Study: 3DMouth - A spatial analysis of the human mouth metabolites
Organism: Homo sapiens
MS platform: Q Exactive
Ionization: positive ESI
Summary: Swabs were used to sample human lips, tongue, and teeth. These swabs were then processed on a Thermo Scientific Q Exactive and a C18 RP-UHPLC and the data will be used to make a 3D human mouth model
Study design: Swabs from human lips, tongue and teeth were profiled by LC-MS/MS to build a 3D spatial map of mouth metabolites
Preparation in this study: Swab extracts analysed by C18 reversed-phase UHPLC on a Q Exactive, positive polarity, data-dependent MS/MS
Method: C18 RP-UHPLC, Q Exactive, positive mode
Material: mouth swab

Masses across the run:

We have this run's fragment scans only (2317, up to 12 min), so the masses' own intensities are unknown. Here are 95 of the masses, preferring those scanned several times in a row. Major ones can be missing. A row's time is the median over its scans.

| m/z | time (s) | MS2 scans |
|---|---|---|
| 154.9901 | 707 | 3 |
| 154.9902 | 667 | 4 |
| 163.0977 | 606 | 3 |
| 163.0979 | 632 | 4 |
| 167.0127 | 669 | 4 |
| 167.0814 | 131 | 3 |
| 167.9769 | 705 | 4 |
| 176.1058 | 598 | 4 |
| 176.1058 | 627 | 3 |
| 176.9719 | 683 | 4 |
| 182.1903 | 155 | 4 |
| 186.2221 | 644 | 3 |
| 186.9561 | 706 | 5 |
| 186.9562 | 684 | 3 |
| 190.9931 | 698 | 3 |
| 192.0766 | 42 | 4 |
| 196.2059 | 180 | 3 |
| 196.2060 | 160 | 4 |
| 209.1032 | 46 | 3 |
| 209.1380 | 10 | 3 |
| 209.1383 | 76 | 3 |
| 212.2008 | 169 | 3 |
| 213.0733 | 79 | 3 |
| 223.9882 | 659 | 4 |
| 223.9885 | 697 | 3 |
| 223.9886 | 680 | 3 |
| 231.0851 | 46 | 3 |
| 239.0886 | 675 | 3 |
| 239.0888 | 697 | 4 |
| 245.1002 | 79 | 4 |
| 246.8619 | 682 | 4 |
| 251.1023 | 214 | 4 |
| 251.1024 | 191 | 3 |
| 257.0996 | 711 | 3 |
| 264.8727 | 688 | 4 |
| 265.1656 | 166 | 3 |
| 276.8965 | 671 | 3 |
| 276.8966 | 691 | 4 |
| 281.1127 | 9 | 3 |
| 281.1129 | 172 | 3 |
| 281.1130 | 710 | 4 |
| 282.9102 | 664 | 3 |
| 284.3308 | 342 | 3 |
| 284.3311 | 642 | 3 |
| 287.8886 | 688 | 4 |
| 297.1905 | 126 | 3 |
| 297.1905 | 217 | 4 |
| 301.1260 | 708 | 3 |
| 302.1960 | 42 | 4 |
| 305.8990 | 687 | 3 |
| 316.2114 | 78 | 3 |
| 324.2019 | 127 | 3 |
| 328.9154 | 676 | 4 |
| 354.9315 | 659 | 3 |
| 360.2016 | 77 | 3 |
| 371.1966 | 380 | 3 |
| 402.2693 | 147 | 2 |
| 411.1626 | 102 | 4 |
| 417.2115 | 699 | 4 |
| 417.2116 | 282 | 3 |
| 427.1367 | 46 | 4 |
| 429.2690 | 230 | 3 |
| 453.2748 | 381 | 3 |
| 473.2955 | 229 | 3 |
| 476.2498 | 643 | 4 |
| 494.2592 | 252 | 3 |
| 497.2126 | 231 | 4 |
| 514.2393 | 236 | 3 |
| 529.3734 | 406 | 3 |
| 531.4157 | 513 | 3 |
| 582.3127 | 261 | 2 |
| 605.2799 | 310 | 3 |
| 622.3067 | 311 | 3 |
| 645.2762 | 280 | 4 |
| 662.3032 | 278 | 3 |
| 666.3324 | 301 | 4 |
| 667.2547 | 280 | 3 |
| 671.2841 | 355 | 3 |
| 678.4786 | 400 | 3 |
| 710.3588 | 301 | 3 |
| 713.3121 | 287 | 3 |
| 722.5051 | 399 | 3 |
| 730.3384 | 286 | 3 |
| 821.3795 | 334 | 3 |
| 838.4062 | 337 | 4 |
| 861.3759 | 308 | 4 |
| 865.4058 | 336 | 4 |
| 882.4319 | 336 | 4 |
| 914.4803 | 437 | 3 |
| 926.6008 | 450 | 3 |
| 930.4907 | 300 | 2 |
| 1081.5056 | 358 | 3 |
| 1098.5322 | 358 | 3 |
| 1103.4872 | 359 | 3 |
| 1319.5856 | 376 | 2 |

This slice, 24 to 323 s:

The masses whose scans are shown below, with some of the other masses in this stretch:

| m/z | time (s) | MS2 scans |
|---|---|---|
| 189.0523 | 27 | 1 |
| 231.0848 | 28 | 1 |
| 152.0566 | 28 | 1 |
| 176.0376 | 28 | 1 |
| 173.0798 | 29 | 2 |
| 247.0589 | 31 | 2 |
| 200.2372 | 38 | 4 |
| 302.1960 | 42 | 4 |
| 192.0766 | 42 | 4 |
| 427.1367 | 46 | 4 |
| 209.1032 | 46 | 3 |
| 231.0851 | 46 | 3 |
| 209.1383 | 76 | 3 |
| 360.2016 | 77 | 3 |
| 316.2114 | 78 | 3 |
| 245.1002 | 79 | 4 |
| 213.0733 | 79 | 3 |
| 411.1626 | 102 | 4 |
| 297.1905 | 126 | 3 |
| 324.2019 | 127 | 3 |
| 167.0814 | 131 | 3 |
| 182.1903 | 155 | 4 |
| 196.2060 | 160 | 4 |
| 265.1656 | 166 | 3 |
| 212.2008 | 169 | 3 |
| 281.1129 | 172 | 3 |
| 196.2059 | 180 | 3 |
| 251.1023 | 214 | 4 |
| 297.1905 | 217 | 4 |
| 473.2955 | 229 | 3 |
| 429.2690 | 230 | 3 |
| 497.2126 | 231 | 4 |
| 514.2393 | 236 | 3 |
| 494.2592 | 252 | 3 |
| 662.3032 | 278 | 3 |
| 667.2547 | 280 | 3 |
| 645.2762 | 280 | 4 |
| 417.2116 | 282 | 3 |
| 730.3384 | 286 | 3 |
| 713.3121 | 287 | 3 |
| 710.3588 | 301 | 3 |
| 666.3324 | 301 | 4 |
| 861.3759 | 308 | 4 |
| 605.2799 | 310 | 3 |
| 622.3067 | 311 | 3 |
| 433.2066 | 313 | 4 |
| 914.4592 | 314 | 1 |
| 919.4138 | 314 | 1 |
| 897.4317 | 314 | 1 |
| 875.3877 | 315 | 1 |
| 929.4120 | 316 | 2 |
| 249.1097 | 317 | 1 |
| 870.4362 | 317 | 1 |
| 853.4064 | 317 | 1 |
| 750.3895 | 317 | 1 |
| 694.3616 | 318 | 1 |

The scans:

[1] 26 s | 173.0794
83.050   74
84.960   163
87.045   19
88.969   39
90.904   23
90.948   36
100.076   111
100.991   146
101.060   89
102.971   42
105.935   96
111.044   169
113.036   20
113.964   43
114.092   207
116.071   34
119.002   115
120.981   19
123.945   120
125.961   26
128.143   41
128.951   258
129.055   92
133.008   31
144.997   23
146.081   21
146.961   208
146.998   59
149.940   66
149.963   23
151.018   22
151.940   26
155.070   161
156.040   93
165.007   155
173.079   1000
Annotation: Fragments with one fitting formula: 116.071 C5H10NO2+, 87.045 C4H7O2+, 83.050 C5H7O+. Formula: undetermined. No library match.

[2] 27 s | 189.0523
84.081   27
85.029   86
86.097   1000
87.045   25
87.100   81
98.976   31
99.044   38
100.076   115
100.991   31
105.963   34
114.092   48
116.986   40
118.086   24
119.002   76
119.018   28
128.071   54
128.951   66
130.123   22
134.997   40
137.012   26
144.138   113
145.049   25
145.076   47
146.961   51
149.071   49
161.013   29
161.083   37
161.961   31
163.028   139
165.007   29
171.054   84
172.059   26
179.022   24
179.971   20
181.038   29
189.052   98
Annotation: Fragments with one fitting formula: 85.029 C4H5O2+. Formula: undetermined. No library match.

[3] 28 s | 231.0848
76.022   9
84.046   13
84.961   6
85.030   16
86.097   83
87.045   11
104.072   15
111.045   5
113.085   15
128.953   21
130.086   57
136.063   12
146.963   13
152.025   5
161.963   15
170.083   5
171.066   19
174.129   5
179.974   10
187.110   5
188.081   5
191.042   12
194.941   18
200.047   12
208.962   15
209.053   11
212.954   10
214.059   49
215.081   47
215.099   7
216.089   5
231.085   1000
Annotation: Tentative composition C9H12N4NaO2+. This ion alone may not settle the call.

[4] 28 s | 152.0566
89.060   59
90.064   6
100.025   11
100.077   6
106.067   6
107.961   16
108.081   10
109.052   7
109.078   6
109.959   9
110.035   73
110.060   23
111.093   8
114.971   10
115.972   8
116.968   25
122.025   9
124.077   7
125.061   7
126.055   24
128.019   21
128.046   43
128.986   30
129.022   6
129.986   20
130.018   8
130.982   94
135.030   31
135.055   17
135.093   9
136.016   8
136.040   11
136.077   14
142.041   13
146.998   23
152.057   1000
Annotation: Composition C5H6N5O+; not identified further.

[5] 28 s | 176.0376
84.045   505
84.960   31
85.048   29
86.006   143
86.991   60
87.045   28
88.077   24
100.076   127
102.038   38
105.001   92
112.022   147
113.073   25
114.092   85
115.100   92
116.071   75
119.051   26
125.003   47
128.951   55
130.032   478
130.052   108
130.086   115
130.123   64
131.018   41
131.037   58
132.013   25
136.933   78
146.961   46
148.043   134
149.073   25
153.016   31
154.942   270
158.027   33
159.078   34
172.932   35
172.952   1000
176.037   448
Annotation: Composition C6H10NO3S+; not identified further. Estimated probability 0.97. Likely class: Carboxylic acids and derivatives. This scan alone may not settle the call.
Candidates, with the chance of each:
- 2-acetyl-1,3-thiazolidine-4-carboxylic acid, CC(=O)C1NC(C(=O)O)CS1 as [M+H]+ 0.12
- Lactoylcysteine, CC(O)C(=O)NC(CS)C(=O)O as [M+H-H2O]+ 0.03
- none of these 0.85
Peaks:
- m/z 176.037 precursor
- m/z 148.043 C5H10NO2S+
- m/z 130.032 C5H8NOS+
- m/z 116.071 C5H10NO2+
- m/z 112.022 C5H6NS+
- m/z 105.001 C3H5O2S+
- m/z 100.076 C5H10NO+
- m/z 86.006 C3H4NS+
- m/z 84.045 C4H6NO+

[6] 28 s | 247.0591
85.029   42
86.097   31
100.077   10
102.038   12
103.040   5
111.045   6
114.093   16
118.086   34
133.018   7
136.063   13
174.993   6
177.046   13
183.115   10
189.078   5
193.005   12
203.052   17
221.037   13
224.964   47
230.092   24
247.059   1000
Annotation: Tentative composition C9H12KN4O2+. This ion alone may not settle the call.

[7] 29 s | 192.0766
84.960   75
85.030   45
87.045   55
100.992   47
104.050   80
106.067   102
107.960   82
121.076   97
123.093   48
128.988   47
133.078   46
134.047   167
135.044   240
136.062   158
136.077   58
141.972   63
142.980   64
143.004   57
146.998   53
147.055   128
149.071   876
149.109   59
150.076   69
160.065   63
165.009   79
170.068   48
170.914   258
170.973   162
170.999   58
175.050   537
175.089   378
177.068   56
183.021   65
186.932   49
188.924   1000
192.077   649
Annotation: Likely formula C9H9N3O2 ([M+H]+, ion C9H10N3O2+).

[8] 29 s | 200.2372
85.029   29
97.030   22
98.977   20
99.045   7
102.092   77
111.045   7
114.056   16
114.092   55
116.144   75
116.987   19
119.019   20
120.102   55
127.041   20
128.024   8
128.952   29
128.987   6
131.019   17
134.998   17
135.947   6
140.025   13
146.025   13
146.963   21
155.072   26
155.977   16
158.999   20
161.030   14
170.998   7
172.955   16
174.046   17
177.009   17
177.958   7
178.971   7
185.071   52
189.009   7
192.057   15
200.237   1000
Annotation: Tentative composition C13H30N+.

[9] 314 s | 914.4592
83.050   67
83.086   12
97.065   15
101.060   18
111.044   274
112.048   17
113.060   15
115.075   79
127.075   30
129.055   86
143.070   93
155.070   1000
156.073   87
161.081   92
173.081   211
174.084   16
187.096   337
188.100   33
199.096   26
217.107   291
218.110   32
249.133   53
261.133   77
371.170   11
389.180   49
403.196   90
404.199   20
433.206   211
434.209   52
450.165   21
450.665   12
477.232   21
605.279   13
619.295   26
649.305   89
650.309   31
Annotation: Likely formula C41H68O21 ([M+NH4]+, ion C41H72NO21+). Estimated probability 0.90.
Peaks:
- m/z 649.305 C30H49O15+
- m/z 433.206 C20H33O10+
- m/z 403.196 C19H31O9+
- m/z 389.180 C18H29O9+
- m/z 261.133 C12H21O6+
- m/z 249.133 C11H21O6+
- m/z 217.107 C10H17O5+
- m/z 187.096 C9H15O4+
- m/z 161.081 C7H13O4+
- m/z 143.070 C7H11O3+
- m/z 129.055 C6H9O3+
- m/z 115.075 C6H11O2+
- m/z 111.044 C6H7O2+
- m/z 83.050 C5H7O+

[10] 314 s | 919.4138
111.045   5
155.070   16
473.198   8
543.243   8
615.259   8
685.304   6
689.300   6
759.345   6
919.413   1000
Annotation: Comes out with scan 9, and the two masses fit one molecule, C41H68O21, as [M+NH4]+ there and [M+Na]+ here. So this ion is probably C41H68NaO21+.

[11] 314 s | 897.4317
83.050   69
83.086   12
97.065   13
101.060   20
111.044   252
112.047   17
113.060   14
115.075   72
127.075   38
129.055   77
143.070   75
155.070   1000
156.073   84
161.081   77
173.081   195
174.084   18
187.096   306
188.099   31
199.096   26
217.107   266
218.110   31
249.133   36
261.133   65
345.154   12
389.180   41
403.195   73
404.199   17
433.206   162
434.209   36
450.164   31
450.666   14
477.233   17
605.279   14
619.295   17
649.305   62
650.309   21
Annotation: Comes out with scan 9, and together they fit one molecule, C41H68O21, as [M+NH4]+ there and [M+H]+ here. The ion is then C41H69O21+.
Peaks:
- m/z 649.305 C30H49O15+
- m/z 433.206 C20H33O10+
- m/z 403.195 C19H31O9+
- m/z 389.180 C18H29O9+
- m/z 261.133 C12H21O6+
- m/z 217.107 C10H17O5+
- m/z 187.096 C9H15O4+
- m/z 161.081 C7H13O4+
- m/z 143.070 C7H11O3+
- m/z 129.055 C6H9O3+
- m/z 115.075 C6H11O2+
- m/z 111.044 C6H7O2+
- m/z 83.050 C5H7O+

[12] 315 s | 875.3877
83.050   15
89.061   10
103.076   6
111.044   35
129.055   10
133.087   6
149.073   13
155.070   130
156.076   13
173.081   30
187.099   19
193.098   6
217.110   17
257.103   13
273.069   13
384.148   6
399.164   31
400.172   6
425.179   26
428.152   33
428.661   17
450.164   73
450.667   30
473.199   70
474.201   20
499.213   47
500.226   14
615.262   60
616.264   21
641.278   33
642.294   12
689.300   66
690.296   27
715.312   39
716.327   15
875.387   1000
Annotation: Tentative composition C39H64NaO20+. Estimated probability 0.61.
Peaks:
- m/z 875.387 precursor
- m/z 715.312 C32H52NaO16+
- m/z 615.262 C27H44NaO14+
- m/z 499.213 C22H36NaO11+
- m/z 257.103 C12H17O6+
- m/z 129.055 C6H9O3+
- m/z 111.044 C6H7O2+
- m/z 103.076 C5H11O2+
- m/z 89.061 C4H9O2+

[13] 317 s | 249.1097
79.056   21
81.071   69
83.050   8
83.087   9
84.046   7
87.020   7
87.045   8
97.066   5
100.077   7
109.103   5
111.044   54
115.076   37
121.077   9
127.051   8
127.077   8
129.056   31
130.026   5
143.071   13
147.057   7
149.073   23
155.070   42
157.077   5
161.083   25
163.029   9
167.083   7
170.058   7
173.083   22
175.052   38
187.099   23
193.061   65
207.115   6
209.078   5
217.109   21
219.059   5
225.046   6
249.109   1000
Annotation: Tentative composition C12H18NaO4+. This scan alone may not settle the call.

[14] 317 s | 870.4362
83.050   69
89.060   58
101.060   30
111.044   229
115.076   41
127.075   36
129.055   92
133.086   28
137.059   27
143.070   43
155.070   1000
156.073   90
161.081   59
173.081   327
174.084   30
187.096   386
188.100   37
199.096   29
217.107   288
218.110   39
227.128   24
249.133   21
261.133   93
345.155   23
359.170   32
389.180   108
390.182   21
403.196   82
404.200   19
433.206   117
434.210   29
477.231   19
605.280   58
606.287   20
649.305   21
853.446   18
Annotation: Likely formula C39H64O20 ([M+NH4]+, ion C39H68NO20+). Estimated probability 0.77.
Candidates for C39H64O20 [M+NH4]+, with the chance of each:
- COC(=O)CCCCC(=O)OCCOCCOC(=O)CCCCC(=O)OCCOCCOC(=O)CCCCC(=O)OCCOCCOC(=O)CCCCC(=O)OCCO (in silico) 0.13
- none of these 0.87
Peaks:
- m/z 605.280 C28H45O14+
- m/z 433.206 C20H33O10+
- m/z 403.196 C19H31O9+
- m/z 389.180 C18H29O9+
- m/z 261.133 C12H21O6+
- m/z 217.107 C10H17O5+
- m/z 187.096 C9H15O4+
- m/z 161.081 C7H13O4+
- m/z 143.070 C7H11O3+
- m/z 129.055 C6H9O3+
- m/z 115.076 C6H11O2+
- m/z 111.044 C6H7O2+
- m/z 89.060 C4H9O2+
- m/z 83.050 C5H7O+

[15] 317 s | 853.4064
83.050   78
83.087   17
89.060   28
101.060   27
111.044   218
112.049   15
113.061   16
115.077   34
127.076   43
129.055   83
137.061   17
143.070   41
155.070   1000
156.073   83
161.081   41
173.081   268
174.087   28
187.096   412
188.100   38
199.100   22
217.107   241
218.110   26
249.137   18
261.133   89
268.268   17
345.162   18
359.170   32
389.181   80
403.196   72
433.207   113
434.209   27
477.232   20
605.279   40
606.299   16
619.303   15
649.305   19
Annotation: Comes out with scan 14, and the two masses fit one molecule, C39H64O20, as [M+NH4]+ there and [M+H]+ here. The ion is then C39H65O20+.
Candidates for C39H64O20 [M+H]+, with the chance of each:
- COC(=O)CCCCC(=O)OCCOCCOC(=O)CCCCC(=O)OCCOCCOC(=O)CCCCC(=O)OCCOCCOC(=O)CCCCC(=O)OCCO (in silico) 0.11
- none of these 0.89
Peaks:
- m/z 605.279 C28H45O14+
- m/z 433.207 C20H33O10+
- m/z 403.196 C19H31O9+
- m/z 389.181 C18H29O9+
- m/z 261.133 C12H21O6+
- m/z 217.107 C10H17O5+
- m/z 187.096 C9H15O4+
- m/z 161.081 C7H13O4+
- m/z 143.070 C7H11O3+
- m/z 129.055 C6H9O3+
- m/z 127.076 C7H11O2+
- m/z 111.044 C6H7O2+
- m/z 83.050 C5H7O+

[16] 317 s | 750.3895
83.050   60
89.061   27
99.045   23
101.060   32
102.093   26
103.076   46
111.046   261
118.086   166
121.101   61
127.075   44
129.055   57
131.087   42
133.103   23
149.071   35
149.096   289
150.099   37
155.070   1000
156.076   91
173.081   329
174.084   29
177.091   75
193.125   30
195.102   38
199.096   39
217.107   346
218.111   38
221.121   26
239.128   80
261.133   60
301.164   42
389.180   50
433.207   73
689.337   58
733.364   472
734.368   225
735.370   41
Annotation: Precursor loses NH3 to 733.364. Fragments with one fitting formula: 121.101 C9H13+, 118.086 C5H12NO2+, 83.050 C5H7O+. Formula: undetermined. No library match.

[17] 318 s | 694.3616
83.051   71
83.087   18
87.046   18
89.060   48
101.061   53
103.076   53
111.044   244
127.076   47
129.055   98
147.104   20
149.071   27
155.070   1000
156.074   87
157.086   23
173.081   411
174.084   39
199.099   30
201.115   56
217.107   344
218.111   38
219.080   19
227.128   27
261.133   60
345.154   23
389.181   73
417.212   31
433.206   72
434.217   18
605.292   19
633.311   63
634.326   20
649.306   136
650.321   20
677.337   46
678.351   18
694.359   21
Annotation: Precursor loses C2H7N to 649.306. Candidate ion formulas, none certain: C32H56NO15+, score 0.32. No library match.

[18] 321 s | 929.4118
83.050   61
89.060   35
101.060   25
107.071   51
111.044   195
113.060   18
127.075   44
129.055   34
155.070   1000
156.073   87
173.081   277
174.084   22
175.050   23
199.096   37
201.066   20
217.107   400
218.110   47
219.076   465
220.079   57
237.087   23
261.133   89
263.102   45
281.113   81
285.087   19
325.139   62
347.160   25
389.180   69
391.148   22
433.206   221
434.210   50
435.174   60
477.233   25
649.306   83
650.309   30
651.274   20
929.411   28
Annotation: Fragments with one fitting formula: 107.071 C4H11O3+, 83.050 C5H7O+. Formula: undetermined. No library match.

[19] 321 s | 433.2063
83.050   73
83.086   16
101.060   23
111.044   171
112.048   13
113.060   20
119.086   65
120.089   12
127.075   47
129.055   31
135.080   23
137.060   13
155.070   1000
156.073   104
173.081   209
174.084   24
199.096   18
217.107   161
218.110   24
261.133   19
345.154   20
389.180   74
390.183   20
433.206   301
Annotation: [M+H]+ of C20H32O10; best candidate, uncertain: 1,4,7,14,17,20-hexaoxacyclohexacosane-8,13,21,26-tetrone, O=C1CCCCC(=O)OCCOCCOC(=O)CCCCC(=O)OCCOCCO1. Estimated probability 0.67. Likely class: Carboxylic acids and derivatives.
Candidates for C20H32O10 [M+H]+, with the chance of each:
- 1,4,7,14,17,20-hexaoxacyclohexacosane-8,13,21,26-tetrone, O=C1CCCCC(=O)OCCOCCOC(=O)CCCCC(=O)OCCOCCO1 0.67
- none of these 0.33
Peaks:
- m/z 433.206 precursor
- m/z 389.180 C18H29O9+
- m/z 217.107 C10H17O5+
- m/z 127.075 C7H11O2+
- m/z 119.086 C9H11+
- m/z 111.044 C6H7O2+
- m/z 83.050 C5H7O+

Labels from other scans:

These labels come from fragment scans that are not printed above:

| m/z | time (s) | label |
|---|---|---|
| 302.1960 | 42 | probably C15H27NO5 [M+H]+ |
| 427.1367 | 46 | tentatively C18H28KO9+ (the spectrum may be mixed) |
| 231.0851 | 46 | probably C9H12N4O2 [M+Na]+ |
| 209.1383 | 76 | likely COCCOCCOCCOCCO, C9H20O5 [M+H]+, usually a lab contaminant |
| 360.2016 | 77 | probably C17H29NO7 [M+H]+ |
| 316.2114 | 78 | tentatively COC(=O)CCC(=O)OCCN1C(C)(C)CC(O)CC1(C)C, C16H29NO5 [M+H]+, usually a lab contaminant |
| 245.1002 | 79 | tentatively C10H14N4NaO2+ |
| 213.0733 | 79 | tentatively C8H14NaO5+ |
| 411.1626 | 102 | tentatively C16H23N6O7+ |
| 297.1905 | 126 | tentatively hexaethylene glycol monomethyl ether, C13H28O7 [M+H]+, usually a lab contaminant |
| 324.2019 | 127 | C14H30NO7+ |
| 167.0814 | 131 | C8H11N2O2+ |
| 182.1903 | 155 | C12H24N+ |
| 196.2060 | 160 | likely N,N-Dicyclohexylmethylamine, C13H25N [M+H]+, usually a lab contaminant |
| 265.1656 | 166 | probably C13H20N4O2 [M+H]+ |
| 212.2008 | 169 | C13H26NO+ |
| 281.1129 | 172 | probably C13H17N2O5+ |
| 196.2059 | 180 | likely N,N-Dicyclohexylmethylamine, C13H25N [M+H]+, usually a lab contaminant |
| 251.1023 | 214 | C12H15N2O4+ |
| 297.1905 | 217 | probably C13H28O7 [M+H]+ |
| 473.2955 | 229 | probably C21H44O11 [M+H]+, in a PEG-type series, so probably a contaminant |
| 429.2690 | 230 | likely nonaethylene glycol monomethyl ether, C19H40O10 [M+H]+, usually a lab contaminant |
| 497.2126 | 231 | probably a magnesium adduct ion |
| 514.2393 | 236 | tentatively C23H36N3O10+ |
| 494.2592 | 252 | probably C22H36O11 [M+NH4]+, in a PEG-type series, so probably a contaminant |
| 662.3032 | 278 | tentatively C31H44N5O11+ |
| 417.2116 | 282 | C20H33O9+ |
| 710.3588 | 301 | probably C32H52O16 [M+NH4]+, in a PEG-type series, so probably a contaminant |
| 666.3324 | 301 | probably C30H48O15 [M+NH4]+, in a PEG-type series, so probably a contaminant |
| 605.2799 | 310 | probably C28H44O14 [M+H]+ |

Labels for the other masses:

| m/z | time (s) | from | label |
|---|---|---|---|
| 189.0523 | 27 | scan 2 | not assigned |
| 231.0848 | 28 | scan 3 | tentatively C9H12N4NaO2+ |
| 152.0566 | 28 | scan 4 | probably C5H6N5O+ |
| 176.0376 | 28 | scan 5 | probably C6H10NO3S+ |
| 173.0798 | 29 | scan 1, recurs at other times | not assigned (perhaps background, or a peak's tail) |
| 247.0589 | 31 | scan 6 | tentatively C9H12KN4O2+ |
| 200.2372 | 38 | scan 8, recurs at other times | tentatively C13H30N+ (perhaps background, or a peak's tail) |
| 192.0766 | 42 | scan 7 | probably C9H9N3O2 [M+H]+ |
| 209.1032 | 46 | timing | probably [M+NH4]+ of the molecule that gives 192.0766 (C9H9N3O2) |
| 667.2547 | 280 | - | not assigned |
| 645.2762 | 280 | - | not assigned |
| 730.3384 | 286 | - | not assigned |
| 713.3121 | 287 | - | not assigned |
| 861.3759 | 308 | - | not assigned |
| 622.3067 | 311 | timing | probably [M+NH4]+ of the molecule that gives 605.2799 (C28H44O14) |
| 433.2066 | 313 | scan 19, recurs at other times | tentatively 1,4,7,14,17,20-hexaoxacyclohexacosane-8,13,21,26-tetrone, C20H32O10 [M+H]+, usually a lab contaminant (perhaps background, or a peak's tail) |
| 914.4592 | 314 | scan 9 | probably C41H68O21 [M+NH4]+ |
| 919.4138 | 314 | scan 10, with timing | probably [M+Na]+ of the molecule that gives 914.4592 (C41H68O21) |
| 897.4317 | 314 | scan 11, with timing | probably [M+H]+ of the molecule that gives 914.4592 (C41H68O21) |
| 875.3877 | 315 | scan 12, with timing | probably [M+Na]+ of the molecule that gives 870.4362 (C39H64O20) |
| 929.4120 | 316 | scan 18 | not assigned |
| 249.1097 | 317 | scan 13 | tentatively C12H18NaO4+ |
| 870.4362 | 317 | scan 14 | probably C39H64O20 [M+NH4]+ |
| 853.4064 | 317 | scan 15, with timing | probably [M+H]+ of the molecule that gives 870.4362 (C39H64O20) |
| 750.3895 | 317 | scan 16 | not assigned |
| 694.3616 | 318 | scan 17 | not assigned |

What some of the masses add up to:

- At 42 s, 2 masses probably come from one molecule, C9H9N3O2: 192.0766 [M+H]+ and 209.1032 [M+NH4]+.
- At 310 s, 2 masses probably come from one molecule, C28H44O14: 605.2799 [M+H]+ and 622.3067 [M+NH4]+.
- At 314 s, 3 masses probably come from one molecule, C41H68O21: 914.4592 [M+NH4]+, 897.4317 [M+H]+ and 919.4138 [M+Na]+.
- At 317 s, 3 masses probably come from one molecule, C39H64O20: 870.4362 [M+NH4]+, 853.4064 [M+H]+ and 875.3877 [M+Na]+.